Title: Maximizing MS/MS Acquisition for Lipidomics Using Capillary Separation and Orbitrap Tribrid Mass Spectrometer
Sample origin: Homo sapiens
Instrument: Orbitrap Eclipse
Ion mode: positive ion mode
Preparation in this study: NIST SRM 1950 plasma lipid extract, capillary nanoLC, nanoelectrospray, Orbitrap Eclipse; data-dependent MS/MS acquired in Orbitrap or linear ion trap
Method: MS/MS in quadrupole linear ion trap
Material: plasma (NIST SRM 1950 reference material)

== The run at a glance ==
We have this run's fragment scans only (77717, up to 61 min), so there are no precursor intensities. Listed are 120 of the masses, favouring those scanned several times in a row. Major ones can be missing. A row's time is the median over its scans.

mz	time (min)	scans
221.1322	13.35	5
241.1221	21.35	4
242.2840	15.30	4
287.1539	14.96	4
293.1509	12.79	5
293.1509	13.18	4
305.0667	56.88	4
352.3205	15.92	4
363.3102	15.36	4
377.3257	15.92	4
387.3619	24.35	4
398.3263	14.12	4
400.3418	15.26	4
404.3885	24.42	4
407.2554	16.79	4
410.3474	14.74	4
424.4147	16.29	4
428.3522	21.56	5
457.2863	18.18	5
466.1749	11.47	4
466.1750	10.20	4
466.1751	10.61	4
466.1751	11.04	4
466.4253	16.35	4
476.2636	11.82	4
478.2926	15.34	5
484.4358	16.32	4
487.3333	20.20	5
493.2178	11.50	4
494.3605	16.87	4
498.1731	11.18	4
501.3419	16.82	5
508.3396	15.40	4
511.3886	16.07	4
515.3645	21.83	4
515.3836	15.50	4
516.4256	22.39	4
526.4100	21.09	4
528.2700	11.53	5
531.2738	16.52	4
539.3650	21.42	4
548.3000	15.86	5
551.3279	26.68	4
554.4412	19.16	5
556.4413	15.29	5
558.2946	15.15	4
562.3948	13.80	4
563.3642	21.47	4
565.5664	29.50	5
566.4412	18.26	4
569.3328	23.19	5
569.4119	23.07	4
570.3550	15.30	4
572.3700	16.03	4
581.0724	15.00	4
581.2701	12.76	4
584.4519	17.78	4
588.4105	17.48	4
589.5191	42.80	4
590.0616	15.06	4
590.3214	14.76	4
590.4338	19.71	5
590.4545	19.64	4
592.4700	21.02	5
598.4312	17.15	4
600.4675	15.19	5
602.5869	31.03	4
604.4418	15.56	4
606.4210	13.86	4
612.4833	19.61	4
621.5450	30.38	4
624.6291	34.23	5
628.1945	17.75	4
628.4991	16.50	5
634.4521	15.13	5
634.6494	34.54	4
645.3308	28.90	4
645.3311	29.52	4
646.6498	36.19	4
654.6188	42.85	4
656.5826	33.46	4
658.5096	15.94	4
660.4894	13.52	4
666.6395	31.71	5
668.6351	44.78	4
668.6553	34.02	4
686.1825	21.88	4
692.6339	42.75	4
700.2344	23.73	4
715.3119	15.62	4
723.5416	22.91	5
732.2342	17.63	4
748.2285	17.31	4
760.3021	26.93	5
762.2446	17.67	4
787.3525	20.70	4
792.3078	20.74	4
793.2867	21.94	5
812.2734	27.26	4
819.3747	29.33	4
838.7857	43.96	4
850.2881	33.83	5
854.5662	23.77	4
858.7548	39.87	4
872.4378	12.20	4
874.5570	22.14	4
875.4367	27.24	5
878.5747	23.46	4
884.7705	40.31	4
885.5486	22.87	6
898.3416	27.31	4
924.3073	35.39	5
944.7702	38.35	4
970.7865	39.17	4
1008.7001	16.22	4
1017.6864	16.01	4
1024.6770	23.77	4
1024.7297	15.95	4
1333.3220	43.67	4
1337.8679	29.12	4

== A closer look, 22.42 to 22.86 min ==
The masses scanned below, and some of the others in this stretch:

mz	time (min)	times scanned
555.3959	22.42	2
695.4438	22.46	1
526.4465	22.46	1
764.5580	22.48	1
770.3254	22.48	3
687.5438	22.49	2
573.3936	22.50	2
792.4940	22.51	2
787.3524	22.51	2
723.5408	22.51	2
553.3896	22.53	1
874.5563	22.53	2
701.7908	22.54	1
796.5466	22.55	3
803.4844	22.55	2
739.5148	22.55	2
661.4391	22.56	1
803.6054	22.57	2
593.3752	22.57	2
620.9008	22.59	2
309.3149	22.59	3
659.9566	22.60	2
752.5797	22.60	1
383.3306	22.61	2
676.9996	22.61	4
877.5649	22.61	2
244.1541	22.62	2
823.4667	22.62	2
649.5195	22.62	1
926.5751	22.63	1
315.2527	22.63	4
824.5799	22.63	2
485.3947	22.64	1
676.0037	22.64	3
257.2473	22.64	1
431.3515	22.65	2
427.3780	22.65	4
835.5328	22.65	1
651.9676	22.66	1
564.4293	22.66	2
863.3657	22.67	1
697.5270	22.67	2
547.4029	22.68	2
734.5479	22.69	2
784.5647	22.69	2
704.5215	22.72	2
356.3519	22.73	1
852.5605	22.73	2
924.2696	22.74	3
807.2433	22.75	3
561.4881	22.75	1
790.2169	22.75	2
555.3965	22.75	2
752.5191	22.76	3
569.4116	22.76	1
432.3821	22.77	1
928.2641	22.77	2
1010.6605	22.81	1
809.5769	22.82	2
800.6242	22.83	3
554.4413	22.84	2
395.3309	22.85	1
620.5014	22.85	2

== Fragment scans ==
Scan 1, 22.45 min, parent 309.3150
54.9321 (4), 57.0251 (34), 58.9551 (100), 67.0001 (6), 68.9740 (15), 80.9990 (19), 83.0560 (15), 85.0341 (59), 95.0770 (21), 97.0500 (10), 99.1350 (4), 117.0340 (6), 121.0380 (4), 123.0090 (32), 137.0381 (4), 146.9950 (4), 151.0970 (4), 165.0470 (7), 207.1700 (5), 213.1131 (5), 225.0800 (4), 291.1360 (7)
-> Ion formula probably C21H41O+. A better scan would help confirm this. Much of the strong signal is not assigned to this ion.

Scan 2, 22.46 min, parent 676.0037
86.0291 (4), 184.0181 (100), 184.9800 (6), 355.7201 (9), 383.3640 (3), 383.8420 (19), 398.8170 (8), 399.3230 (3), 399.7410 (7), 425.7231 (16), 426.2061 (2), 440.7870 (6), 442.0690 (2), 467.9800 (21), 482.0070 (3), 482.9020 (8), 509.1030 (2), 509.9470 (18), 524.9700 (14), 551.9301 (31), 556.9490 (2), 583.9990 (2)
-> Reads as inorganic or metal-containing ion.

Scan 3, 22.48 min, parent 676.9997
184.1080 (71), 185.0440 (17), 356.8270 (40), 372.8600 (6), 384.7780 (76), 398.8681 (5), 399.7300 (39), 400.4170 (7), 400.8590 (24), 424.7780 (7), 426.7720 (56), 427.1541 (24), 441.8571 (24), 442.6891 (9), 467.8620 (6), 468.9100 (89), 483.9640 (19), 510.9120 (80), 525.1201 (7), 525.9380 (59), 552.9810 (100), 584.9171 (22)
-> Reads as inorganic or metal-containing ion.

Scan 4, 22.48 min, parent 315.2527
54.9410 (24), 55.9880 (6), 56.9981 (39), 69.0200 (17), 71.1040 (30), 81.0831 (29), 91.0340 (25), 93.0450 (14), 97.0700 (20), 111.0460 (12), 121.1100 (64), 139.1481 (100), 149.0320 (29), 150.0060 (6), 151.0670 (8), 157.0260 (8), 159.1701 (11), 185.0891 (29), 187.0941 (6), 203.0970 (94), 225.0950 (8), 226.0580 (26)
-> Ion formula probably C18H35O4+. Much of the strong signal is not assigned to this ion.

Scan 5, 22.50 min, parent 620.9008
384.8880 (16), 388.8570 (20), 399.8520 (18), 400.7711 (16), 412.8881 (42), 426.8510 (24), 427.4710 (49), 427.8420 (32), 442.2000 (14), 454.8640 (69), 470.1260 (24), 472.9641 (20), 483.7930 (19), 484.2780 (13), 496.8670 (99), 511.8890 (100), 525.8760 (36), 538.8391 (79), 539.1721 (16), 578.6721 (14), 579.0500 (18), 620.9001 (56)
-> Reads as inorganic or metal-containing ion.

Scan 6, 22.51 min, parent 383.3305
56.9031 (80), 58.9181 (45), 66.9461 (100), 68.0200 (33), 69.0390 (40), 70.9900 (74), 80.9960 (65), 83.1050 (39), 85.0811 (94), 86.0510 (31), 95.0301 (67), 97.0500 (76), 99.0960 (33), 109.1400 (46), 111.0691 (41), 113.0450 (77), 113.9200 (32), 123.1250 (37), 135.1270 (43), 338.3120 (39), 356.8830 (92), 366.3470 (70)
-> No formula scored well. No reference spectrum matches.

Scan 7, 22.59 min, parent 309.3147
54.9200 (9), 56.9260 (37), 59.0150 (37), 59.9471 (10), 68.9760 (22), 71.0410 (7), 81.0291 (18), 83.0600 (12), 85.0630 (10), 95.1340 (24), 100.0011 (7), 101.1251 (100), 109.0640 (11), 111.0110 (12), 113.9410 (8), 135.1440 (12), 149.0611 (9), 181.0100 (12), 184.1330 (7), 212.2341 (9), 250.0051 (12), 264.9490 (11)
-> Ion formula probably C21H41O+. A better scan would help confirm this. Much of the strong signal is not assigned to this ion.

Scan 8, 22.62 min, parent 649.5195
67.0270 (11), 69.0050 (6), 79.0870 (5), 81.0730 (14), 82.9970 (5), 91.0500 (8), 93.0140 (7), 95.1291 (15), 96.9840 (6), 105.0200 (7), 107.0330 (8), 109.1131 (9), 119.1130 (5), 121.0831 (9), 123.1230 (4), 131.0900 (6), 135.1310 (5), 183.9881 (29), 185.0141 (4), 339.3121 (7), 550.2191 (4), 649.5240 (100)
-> No formula scored well. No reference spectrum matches.

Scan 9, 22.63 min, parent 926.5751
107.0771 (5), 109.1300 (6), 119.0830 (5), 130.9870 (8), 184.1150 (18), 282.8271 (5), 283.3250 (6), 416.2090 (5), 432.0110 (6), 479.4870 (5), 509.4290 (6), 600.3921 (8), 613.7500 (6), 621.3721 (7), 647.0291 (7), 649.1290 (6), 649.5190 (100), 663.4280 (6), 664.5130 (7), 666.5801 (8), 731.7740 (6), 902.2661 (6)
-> PI 40:7, C49H81O13P, [M+NH4]+; phosphatidylinositol by its class-specific fragments. Sum composition; the individual chains are not resolved.
Peak formulas, by exact mass: 664.5130 = C39H70NO7+ | 649.5190 = C43H69O4+ | 621.3721 = C31H58O10P+

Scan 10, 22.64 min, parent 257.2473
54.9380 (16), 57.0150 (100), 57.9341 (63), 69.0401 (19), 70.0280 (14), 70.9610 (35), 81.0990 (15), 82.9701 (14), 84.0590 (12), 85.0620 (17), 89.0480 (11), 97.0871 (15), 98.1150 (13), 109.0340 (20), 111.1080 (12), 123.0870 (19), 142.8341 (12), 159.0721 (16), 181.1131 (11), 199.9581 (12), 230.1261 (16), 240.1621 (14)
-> No formula scored well. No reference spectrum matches.

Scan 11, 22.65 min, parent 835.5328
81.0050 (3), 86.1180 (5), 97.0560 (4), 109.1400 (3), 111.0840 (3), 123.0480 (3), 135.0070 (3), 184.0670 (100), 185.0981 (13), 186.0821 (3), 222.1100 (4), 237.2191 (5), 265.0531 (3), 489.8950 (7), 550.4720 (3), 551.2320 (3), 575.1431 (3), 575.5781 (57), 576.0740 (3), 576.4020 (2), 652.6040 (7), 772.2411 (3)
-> Ion formula probably C48H76NaO10+. Much of the strong signal is not assigned to this ion.

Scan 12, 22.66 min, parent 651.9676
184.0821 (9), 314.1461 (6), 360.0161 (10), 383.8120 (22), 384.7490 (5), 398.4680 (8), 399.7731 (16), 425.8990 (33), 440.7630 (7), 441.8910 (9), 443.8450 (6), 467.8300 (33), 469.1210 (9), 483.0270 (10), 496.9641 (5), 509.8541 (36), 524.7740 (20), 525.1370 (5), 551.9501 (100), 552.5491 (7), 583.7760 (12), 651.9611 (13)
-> Reads as inorganic or metal-containing ion.

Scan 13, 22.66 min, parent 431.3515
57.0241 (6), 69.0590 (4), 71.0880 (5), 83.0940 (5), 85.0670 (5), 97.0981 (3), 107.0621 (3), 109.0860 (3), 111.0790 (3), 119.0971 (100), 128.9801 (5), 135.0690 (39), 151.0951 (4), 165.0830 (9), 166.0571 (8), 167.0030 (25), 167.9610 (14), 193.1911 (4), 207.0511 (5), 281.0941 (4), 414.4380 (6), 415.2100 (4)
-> Ion formula probably C28H47O3+. A better scan would help confirm this. Much of the strong signal is not assigned to this ion.

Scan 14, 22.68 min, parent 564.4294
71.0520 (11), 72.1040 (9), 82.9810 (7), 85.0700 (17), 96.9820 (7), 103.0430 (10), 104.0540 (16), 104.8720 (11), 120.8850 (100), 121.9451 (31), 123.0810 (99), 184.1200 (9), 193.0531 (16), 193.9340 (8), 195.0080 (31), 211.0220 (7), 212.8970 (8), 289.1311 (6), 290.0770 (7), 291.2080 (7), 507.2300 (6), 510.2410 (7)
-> Ion formula C30H62NO6S+; adduct and structure open. A better scan would help confirm this. Much of the strong signal is not assigned to this ion.

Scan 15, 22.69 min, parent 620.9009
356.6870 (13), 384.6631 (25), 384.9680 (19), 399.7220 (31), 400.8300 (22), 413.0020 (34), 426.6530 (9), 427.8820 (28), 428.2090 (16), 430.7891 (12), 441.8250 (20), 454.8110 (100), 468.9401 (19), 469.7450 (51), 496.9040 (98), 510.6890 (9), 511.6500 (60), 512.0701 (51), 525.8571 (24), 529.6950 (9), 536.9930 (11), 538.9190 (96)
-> Reads as inorganic or metal-containing ion.

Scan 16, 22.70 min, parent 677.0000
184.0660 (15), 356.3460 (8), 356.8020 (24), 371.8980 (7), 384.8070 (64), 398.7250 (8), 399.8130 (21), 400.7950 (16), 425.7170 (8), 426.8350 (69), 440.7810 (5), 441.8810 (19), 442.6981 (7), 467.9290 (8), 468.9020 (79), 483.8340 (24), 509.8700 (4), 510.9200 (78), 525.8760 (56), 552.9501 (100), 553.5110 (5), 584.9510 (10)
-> Reads as inorganic or metal-containing ion.

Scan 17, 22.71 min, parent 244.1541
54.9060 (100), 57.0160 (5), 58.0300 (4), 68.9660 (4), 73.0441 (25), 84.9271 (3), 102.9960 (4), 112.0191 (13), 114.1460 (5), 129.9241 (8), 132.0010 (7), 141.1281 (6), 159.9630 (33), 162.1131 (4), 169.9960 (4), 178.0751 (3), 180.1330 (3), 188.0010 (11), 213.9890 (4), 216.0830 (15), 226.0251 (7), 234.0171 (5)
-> Ion formula probably C12H22NO4+. Much of the strong signal is not assigned to this ion.

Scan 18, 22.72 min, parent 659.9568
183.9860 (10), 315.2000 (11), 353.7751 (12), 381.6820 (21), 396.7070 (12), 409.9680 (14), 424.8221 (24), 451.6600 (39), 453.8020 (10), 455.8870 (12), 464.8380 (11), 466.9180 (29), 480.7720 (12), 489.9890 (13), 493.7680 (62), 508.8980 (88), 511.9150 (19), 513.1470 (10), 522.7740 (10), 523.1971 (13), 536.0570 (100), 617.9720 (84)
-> Reads as inorganic or metal-containing ion.

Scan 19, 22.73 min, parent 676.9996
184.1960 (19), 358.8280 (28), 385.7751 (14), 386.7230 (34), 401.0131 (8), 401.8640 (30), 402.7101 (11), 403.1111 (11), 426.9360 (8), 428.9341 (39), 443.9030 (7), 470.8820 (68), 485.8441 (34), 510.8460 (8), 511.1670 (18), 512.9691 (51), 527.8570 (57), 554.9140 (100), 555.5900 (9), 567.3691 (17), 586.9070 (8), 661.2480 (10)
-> Reads as inorganic or metal-containing ion.

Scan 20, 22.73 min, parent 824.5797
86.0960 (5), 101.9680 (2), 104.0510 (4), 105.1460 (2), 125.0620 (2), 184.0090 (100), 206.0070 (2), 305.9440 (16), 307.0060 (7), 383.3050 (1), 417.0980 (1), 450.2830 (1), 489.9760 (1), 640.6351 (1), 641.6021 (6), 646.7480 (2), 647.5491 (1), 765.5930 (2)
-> Ion formula probably C46H83NO9P+. A better scan would help confirm this.

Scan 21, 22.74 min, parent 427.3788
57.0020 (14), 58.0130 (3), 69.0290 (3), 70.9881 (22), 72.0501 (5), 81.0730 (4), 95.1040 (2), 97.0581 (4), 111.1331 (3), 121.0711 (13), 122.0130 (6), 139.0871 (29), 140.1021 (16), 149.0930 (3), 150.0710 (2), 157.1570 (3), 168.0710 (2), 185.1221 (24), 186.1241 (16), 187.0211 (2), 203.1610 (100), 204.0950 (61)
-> Ion formula C26H51O4+; adduct and structure open. A better scan would help confirm this. Much of the strong signal is not assigned to this ion.

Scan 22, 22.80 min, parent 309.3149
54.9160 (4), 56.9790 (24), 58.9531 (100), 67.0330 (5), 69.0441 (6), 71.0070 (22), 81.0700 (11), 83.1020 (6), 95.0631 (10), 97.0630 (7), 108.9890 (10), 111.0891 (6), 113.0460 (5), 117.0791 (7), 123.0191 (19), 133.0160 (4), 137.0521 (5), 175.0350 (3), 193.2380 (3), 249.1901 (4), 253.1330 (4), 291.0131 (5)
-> No formula scored well. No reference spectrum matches.

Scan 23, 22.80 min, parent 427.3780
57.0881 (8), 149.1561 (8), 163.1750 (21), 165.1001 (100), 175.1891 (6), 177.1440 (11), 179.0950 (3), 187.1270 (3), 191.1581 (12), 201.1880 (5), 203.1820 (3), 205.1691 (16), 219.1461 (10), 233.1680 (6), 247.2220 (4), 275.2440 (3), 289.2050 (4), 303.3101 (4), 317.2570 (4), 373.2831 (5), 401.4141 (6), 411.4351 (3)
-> Ion formula probably C26H51O4+. A better scan would help confirm this. Much of the strong signal is not assigned to this ion.

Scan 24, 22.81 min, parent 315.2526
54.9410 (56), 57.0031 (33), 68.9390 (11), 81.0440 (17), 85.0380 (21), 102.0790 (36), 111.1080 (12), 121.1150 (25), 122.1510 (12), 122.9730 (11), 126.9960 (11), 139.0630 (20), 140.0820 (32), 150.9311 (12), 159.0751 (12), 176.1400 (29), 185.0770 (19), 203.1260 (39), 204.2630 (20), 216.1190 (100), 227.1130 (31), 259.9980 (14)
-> Ion formula C18H35O4+; adduct and structure open. A better scan would help confirm this. Much of the strong signal is not assigned to this ion.

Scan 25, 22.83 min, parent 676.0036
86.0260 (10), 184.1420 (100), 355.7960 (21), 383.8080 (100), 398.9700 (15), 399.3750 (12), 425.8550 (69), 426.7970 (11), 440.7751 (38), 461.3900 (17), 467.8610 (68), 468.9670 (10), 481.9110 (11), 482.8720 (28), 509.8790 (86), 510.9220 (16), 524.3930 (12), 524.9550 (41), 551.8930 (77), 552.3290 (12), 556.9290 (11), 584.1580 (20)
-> Reads as inorganic or metal-containing ion.

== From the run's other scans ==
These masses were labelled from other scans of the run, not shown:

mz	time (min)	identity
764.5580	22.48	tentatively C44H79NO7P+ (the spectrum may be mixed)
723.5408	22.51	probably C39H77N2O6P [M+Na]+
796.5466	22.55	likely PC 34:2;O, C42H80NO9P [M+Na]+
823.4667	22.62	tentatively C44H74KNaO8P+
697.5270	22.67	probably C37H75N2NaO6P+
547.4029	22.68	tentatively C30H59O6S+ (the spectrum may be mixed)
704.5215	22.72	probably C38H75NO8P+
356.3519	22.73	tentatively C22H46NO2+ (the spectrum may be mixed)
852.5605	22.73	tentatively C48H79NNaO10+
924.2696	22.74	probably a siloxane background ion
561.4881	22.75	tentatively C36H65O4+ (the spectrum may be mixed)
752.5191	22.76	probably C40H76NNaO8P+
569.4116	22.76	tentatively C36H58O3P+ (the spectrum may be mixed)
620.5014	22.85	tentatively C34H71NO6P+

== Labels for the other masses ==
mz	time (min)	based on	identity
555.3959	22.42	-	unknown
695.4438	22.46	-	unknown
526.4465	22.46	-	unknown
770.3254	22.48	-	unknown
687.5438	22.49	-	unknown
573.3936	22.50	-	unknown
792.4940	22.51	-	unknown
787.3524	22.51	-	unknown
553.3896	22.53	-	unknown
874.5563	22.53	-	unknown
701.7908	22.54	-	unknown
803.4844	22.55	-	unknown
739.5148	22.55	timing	probably [M+K]+ of the molecule that gives 723.5408 (C39H77N2O6P)
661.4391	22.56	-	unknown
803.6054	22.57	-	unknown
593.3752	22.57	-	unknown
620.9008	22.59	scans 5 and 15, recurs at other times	probably an inorganic or metal-containing ion (perhaps background, or a peak's tail)
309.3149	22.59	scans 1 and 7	tentatively C21H41O+ (the spectrum may be mixed)
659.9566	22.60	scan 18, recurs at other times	probably an inorganic or metal-containing ion (perhaps background, or a peak's tail)
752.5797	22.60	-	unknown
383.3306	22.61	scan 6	unknown
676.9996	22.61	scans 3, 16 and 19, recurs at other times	probably an inorganic or metal-containing ion (perhaps background, or a peak's tail)
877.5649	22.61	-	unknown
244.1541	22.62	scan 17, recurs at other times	tentatively C12H22NO4+ (the spectrum may be mixed) (perhaps background, or a peak's tail)
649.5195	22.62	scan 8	unknown
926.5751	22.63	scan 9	PI 40:7, C49H81O13P [M+NH4]+
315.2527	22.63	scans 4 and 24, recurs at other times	tentatively C18H35O4+ (the spectrum may be mixed) (perhaps background, or a peak's tail)
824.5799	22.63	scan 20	tentatively C46H83NO9P+
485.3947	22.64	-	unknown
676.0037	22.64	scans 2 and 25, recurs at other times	probably an inorganic or metal-containing ion (perhaps background, or a peak's tail)
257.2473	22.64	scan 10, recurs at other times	unknown (perhaps background, or a peak's tail)
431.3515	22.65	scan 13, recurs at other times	tentatively C28H47O3+ (the spectrum may be mixed) (perhaps background, or a peak's tail)
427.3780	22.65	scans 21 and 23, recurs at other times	probably C26H51O4+ (the spectrum may be mixed) (perhaps background, or a peak's tail)
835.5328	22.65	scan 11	tentatively C48H76NaO10+ (the spectrum may be mixed)
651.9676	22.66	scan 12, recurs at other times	probably an inorganic or metal-containing ion (perhaps background, or a peak's tail)
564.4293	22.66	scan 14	probably C30H62NO6S+ (the spectrum may be mixed)
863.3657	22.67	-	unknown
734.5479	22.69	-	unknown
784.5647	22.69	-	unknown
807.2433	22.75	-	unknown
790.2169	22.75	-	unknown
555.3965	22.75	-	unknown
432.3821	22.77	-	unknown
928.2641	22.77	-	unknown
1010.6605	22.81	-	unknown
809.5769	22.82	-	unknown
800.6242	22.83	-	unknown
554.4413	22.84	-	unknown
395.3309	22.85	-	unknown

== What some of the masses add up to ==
- At 22.51 min, 2 masses probably come from one molecule, C39H77N2O6P: 723.5408 [M+Na]+ and 739.5148 [M+K]+.